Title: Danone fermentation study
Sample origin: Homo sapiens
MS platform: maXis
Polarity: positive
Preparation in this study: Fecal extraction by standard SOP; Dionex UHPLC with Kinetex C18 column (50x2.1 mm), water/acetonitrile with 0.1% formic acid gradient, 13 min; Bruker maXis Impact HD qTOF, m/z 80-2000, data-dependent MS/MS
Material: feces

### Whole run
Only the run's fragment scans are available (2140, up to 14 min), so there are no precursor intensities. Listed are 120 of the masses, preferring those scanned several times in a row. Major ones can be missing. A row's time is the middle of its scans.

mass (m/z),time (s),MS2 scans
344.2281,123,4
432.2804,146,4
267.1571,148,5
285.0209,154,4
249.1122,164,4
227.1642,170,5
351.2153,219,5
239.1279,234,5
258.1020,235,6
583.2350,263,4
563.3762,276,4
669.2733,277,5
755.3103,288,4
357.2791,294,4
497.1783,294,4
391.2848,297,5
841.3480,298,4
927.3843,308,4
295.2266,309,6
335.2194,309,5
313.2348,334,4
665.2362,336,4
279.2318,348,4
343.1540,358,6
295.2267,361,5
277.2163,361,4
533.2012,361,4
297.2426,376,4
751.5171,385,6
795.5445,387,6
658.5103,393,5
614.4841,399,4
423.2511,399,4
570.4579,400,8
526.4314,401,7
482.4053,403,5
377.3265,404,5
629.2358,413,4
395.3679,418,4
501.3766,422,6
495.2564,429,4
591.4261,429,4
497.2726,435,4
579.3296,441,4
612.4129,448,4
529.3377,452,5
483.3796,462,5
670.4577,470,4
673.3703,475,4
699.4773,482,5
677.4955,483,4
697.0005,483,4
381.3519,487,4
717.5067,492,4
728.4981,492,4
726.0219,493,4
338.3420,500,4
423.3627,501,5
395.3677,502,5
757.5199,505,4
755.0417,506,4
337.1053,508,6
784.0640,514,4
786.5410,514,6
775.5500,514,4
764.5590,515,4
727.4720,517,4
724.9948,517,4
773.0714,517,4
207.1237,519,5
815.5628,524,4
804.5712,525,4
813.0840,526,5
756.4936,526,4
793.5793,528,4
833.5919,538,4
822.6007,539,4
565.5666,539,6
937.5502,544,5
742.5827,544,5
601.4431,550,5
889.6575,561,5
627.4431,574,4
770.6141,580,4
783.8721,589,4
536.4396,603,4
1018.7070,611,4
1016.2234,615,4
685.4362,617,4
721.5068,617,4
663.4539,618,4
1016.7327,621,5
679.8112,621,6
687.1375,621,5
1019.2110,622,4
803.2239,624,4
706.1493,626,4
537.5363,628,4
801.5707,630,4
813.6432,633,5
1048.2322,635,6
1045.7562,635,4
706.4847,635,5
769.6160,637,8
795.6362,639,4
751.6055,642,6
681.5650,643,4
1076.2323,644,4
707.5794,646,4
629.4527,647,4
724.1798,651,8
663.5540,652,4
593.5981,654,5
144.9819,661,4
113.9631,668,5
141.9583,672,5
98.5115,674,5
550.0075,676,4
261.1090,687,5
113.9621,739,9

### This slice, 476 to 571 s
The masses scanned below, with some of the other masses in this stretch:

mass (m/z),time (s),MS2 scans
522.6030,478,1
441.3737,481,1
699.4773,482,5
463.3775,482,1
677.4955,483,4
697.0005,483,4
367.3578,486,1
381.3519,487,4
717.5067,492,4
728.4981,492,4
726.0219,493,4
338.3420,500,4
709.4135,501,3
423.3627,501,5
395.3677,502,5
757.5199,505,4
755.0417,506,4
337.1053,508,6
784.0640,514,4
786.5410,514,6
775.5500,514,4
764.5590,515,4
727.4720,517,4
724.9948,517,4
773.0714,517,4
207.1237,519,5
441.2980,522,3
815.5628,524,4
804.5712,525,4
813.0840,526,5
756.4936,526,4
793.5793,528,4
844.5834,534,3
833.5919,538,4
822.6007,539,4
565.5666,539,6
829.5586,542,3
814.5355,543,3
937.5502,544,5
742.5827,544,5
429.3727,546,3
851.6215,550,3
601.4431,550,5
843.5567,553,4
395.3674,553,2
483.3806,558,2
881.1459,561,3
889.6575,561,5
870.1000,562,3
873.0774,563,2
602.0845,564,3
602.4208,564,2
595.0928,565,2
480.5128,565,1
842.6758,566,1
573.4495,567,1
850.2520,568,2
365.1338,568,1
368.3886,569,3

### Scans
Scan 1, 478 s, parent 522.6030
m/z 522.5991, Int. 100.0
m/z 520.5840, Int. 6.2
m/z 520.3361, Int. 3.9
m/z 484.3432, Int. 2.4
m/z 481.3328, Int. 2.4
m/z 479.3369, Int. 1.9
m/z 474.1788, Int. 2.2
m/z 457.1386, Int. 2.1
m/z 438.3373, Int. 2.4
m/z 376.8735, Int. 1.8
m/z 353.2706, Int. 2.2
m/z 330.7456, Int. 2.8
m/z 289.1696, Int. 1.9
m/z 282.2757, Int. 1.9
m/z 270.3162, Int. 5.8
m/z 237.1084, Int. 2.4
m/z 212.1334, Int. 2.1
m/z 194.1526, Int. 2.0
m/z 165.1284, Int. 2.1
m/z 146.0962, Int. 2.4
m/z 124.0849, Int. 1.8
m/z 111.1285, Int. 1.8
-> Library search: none. No formula scored well. Fragments with one fitting formula: 146.0962 C10H12N+.

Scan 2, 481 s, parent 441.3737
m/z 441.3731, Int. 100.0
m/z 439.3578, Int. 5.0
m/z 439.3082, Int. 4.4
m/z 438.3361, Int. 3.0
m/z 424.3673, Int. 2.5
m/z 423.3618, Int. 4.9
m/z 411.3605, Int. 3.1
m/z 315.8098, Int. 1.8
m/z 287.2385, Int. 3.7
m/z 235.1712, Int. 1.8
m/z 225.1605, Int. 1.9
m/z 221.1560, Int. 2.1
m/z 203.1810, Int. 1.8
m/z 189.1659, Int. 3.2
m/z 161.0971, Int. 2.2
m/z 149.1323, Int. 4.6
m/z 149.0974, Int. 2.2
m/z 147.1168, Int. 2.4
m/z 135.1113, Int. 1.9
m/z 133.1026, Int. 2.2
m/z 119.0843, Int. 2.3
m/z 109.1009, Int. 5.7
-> The ion is C30H49O2+.

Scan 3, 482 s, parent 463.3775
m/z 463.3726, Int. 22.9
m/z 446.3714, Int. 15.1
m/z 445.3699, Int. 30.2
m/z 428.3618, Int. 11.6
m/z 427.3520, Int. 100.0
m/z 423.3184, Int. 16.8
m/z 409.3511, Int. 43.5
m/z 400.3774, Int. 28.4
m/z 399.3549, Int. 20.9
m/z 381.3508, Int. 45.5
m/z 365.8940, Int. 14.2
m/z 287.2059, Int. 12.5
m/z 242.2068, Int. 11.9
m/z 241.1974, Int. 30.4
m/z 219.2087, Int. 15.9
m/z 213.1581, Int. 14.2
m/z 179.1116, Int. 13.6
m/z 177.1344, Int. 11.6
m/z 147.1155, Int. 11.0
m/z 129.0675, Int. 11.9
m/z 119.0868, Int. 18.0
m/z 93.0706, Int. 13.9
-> Tentative composition C29H51O4+.

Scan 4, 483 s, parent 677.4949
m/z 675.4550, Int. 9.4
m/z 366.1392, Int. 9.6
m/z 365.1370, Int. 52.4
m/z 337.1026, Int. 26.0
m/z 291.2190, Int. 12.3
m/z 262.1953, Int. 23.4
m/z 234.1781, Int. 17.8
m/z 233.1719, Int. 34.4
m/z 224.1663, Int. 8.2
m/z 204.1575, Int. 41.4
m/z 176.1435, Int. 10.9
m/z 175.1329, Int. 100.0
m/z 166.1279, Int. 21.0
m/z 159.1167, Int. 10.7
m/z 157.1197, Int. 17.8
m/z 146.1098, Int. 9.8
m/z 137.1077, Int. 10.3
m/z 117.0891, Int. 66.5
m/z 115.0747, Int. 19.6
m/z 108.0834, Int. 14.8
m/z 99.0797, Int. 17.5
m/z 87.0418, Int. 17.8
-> Tentative composition C40H69O8+. This scan alone may not settle the call.

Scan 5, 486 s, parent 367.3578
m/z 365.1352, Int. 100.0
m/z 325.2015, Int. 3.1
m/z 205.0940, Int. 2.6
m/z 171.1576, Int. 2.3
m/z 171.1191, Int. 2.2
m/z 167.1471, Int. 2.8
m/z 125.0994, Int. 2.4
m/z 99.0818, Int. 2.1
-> Tentative composition C24H47O2+. Some main peaks are unassigned, so the spectrum may be mixed.

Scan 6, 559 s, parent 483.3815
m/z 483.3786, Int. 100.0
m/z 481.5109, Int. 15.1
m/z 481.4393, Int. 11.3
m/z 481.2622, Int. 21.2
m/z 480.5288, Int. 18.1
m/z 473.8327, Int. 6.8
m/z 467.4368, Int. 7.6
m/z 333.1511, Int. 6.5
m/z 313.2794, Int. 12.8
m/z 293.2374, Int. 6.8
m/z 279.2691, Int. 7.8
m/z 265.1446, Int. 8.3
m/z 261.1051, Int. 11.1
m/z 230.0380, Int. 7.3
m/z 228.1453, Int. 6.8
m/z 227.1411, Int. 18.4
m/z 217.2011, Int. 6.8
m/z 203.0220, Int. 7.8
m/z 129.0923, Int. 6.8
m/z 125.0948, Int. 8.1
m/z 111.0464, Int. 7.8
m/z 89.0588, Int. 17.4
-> Tentative composition C32H51O3+. This scan alone may not settle the call.

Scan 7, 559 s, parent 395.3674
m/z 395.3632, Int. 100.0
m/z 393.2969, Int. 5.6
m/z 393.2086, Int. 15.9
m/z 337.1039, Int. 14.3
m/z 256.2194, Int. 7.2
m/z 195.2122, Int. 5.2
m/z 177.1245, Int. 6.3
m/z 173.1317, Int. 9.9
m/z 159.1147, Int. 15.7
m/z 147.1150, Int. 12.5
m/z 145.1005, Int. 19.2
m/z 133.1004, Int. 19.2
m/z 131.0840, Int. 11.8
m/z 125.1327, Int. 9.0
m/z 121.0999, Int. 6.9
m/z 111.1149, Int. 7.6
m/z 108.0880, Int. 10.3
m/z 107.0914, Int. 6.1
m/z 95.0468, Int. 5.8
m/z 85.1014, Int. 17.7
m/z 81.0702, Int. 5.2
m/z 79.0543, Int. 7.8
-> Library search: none. Ranked ion formulas (unconfirmed): C29H47+ 0.59. If C29H47+: fragment formulas: 173.1317 C13H17+, 145.1005 C11H13+, 133.1004 C10H13+, 125.1327 C9H17+, 121.0999 C9H13+, 85.1014 C6H13+, 81.0702 C6H9+, 79.0543 C6H7+.

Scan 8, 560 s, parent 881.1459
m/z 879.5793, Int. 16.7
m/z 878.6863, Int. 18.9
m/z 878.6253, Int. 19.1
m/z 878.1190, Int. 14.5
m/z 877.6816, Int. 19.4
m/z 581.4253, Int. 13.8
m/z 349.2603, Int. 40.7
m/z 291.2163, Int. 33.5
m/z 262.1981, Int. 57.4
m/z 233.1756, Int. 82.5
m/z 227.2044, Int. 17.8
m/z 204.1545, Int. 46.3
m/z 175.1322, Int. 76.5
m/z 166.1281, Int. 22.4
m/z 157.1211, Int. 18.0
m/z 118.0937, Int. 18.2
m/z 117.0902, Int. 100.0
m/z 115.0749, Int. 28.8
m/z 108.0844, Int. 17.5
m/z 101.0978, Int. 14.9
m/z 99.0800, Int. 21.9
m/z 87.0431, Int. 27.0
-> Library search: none. No formula scored well. Fragments with one fitting formula: 87.0431 C4H7O2+.

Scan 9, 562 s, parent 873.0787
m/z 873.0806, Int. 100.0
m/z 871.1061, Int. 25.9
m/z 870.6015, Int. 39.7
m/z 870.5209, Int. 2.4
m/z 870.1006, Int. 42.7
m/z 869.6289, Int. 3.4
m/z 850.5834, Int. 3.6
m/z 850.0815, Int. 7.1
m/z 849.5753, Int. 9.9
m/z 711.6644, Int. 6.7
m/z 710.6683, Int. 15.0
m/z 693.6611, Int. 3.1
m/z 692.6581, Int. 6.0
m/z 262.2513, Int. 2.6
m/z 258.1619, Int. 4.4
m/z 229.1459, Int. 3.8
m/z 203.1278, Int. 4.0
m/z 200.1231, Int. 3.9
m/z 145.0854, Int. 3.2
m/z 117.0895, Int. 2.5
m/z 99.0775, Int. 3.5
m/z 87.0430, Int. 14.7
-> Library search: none. No formula scored well. Fragments with one fitting formula: 87.0430 C4H7O2+.

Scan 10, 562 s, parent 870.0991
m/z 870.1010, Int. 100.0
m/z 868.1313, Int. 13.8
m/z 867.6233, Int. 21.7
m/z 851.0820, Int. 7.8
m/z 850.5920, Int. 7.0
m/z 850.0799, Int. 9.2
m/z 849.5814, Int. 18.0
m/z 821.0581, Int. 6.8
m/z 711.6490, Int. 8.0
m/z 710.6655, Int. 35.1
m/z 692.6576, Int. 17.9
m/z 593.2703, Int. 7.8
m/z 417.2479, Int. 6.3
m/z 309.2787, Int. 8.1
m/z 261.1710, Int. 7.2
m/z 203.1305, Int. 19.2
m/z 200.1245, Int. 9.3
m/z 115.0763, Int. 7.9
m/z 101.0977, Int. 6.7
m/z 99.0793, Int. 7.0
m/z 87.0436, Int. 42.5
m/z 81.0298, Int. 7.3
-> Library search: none. No formula scored well. Fragments with one fitting formula: 87.0436 C4H7O2+.

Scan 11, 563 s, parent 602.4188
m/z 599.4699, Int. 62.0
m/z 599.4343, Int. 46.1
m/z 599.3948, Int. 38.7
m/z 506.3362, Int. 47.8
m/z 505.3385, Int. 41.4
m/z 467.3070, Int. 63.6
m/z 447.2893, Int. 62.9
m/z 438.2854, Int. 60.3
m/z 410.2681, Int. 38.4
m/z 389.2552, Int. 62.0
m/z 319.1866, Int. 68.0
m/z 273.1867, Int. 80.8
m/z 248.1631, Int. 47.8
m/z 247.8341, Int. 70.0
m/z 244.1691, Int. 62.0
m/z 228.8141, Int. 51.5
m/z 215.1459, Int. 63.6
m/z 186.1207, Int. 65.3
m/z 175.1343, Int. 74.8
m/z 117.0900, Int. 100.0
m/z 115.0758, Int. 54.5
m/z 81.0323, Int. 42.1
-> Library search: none. No formula scored well. Fragments with one fitting formula: 115.0758 C6H11O2+.

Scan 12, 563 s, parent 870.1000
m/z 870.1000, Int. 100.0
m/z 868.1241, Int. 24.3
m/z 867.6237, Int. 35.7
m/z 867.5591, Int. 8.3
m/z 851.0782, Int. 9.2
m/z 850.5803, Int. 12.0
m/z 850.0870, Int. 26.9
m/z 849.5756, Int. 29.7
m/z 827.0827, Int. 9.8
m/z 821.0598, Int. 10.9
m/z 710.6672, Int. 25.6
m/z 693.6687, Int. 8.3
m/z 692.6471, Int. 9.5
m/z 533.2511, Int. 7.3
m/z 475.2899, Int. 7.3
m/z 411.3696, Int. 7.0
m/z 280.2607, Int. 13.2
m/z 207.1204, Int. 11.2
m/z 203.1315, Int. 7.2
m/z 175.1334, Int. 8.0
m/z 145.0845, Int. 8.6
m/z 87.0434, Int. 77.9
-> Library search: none. No formula scored well. Fragments with one fitting formula: 87.0434 C4H7O2+.

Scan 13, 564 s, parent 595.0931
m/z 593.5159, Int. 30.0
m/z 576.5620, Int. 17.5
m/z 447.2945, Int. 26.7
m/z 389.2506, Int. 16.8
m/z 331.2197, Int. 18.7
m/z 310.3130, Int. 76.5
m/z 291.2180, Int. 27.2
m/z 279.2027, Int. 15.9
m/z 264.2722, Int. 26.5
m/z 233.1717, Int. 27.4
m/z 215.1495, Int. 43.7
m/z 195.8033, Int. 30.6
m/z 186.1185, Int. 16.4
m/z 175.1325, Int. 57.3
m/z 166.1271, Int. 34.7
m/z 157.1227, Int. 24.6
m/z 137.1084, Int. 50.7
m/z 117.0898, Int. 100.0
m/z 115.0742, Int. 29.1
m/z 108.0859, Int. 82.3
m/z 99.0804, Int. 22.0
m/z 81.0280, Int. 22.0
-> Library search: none. No formula scored well. Fragments with one fitting formula: 157.1227 C9H17O2+, 99.0804 C6H11O+.

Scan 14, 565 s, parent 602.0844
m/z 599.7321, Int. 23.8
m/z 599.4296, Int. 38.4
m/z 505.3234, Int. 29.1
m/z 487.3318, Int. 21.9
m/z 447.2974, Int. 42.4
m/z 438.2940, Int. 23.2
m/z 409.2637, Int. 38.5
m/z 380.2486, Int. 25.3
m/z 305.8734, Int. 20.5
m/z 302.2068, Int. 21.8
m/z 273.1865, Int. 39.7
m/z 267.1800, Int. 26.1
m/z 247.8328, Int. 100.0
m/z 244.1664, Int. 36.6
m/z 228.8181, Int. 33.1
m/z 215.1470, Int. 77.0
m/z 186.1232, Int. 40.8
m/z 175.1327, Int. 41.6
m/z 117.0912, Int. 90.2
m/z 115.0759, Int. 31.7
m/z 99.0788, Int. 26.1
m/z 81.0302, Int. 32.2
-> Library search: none. No formula scored well. Fragments with one fitting formula: 117.0912 C6H13O2+, 115.0759 C6H11O2+.

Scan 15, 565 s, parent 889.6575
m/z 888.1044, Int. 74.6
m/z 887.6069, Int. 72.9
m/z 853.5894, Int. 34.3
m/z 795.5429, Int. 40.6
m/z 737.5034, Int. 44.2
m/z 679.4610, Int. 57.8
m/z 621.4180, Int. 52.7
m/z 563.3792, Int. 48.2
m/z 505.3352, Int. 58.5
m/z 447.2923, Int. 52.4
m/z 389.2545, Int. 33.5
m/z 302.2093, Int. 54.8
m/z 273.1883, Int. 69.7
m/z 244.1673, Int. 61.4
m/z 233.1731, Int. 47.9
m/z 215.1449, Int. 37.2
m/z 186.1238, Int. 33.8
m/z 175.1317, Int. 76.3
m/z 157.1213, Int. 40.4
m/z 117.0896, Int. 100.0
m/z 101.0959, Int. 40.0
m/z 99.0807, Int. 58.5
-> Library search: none. No formula scored well. Fragments with one fitting formula: 99.0807 C6H11O+.

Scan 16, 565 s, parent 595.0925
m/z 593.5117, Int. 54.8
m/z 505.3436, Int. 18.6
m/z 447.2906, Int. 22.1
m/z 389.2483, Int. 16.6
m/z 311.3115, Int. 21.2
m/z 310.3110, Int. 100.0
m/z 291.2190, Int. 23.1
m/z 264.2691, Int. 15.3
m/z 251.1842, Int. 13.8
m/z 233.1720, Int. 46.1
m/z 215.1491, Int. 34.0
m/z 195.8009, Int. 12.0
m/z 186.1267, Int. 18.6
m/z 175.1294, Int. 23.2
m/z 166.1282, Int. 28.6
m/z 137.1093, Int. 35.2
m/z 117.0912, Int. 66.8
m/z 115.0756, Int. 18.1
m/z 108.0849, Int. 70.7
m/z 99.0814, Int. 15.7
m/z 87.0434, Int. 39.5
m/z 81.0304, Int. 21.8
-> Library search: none. No formula scored well. Fragments with one fitting formula: 117.0912 C6H13O2+, 115.0756 C6H11O2+, 87.0434 C4H7O2+.

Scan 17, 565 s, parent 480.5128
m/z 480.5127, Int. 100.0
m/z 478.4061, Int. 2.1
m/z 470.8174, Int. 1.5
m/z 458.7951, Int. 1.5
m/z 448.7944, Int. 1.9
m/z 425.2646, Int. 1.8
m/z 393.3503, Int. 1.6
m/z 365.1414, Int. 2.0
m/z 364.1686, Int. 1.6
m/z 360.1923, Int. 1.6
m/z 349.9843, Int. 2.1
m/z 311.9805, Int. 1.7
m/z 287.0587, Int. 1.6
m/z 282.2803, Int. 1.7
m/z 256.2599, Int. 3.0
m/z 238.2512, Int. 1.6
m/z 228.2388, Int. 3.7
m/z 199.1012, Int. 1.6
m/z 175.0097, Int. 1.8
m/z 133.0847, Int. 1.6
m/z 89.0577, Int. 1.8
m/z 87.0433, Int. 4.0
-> Tentative composition C32H66NO+. This scan alone may not settle the call.

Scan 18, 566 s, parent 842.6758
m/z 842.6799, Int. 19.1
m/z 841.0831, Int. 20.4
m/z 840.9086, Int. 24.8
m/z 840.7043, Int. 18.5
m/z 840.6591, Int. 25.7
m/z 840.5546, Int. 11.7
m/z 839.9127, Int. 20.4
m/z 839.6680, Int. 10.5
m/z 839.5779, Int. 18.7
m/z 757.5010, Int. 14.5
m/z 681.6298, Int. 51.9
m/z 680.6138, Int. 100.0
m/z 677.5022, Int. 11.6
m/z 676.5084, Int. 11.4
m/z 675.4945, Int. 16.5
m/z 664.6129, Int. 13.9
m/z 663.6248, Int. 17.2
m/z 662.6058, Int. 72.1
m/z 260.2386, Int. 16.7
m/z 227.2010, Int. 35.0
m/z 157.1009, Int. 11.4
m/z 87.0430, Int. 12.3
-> Tentative composition C48H92NO10+. This scan alone may not settle the call.

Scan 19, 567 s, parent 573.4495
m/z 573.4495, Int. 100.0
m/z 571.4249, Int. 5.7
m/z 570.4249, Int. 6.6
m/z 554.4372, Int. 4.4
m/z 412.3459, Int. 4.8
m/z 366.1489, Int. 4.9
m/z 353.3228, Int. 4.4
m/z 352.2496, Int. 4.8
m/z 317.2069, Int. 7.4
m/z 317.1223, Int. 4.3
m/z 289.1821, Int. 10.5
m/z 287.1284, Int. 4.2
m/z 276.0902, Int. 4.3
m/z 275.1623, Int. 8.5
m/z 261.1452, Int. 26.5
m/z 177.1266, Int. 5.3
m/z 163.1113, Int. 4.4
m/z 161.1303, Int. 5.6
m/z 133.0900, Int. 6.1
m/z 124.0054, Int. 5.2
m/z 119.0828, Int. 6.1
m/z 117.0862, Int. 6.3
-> Tentative composition C36H61O5+. This scan alone may not settle the call.

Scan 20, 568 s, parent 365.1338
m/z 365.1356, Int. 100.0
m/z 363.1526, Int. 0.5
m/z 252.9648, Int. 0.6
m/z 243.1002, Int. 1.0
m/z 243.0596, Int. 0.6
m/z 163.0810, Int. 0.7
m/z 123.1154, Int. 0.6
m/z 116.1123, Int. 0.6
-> Tentative composition C20H22NaO5+. This scan alone may not settle the call.

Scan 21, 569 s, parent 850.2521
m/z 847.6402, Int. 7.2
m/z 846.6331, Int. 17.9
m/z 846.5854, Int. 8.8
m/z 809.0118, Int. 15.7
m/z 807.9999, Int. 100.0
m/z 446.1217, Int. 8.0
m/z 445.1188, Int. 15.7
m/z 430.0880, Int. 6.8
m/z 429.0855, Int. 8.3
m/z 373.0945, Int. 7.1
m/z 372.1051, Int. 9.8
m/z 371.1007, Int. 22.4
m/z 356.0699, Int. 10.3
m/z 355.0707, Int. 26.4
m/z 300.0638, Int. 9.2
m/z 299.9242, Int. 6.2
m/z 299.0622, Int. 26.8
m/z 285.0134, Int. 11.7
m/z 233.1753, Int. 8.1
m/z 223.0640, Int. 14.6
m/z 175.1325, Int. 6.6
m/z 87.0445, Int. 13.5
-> Reads as siloxane background ion. This scan alone may not settle the call. (p = 0.93)

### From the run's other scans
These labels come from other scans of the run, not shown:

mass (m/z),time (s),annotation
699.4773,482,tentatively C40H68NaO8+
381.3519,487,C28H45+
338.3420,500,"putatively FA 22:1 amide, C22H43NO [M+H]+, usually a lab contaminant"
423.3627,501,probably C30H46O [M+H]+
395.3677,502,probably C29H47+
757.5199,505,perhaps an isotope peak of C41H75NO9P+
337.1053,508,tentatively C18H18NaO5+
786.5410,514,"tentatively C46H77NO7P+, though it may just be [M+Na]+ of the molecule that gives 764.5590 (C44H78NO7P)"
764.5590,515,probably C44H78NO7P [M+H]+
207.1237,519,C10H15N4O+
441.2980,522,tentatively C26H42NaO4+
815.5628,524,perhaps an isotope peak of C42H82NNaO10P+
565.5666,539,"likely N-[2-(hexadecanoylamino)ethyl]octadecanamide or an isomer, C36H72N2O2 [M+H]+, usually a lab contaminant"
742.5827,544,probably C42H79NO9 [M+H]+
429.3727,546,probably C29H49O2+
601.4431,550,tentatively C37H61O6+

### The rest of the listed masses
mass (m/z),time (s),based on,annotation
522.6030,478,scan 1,unknown
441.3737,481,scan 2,probably C30H49O2+
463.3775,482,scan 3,tentatively C29H51O4+
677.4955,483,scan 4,tentatively C40H69O8+
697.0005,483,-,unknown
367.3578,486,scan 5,tentatively C24H47O2+ (the spectrum may be mixed)
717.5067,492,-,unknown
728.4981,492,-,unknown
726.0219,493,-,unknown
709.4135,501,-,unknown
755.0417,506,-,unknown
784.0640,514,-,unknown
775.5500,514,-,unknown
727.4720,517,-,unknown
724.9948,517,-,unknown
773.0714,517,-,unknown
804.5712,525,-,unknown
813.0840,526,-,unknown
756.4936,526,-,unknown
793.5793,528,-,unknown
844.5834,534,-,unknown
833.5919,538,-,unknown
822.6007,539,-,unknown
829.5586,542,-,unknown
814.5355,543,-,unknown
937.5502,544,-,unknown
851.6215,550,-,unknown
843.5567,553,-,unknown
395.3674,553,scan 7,unknown
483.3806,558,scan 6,tentatively C32H51O3+
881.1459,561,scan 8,unknown
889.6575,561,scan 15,unknown
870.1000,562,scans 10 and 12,unknown
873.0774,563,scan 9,unknown
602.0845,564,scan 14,unknown
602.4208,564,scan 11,unknown
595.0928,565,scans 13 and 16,unknown
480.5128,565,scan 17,tentatively C32H66NO+
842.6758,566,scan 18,tentatively C48H92NO10+
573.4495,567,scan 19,tentatively C36H61O5+
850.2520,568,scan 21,probably a siloxane background ion
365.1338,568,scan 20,tentatively C20H22NaO5+
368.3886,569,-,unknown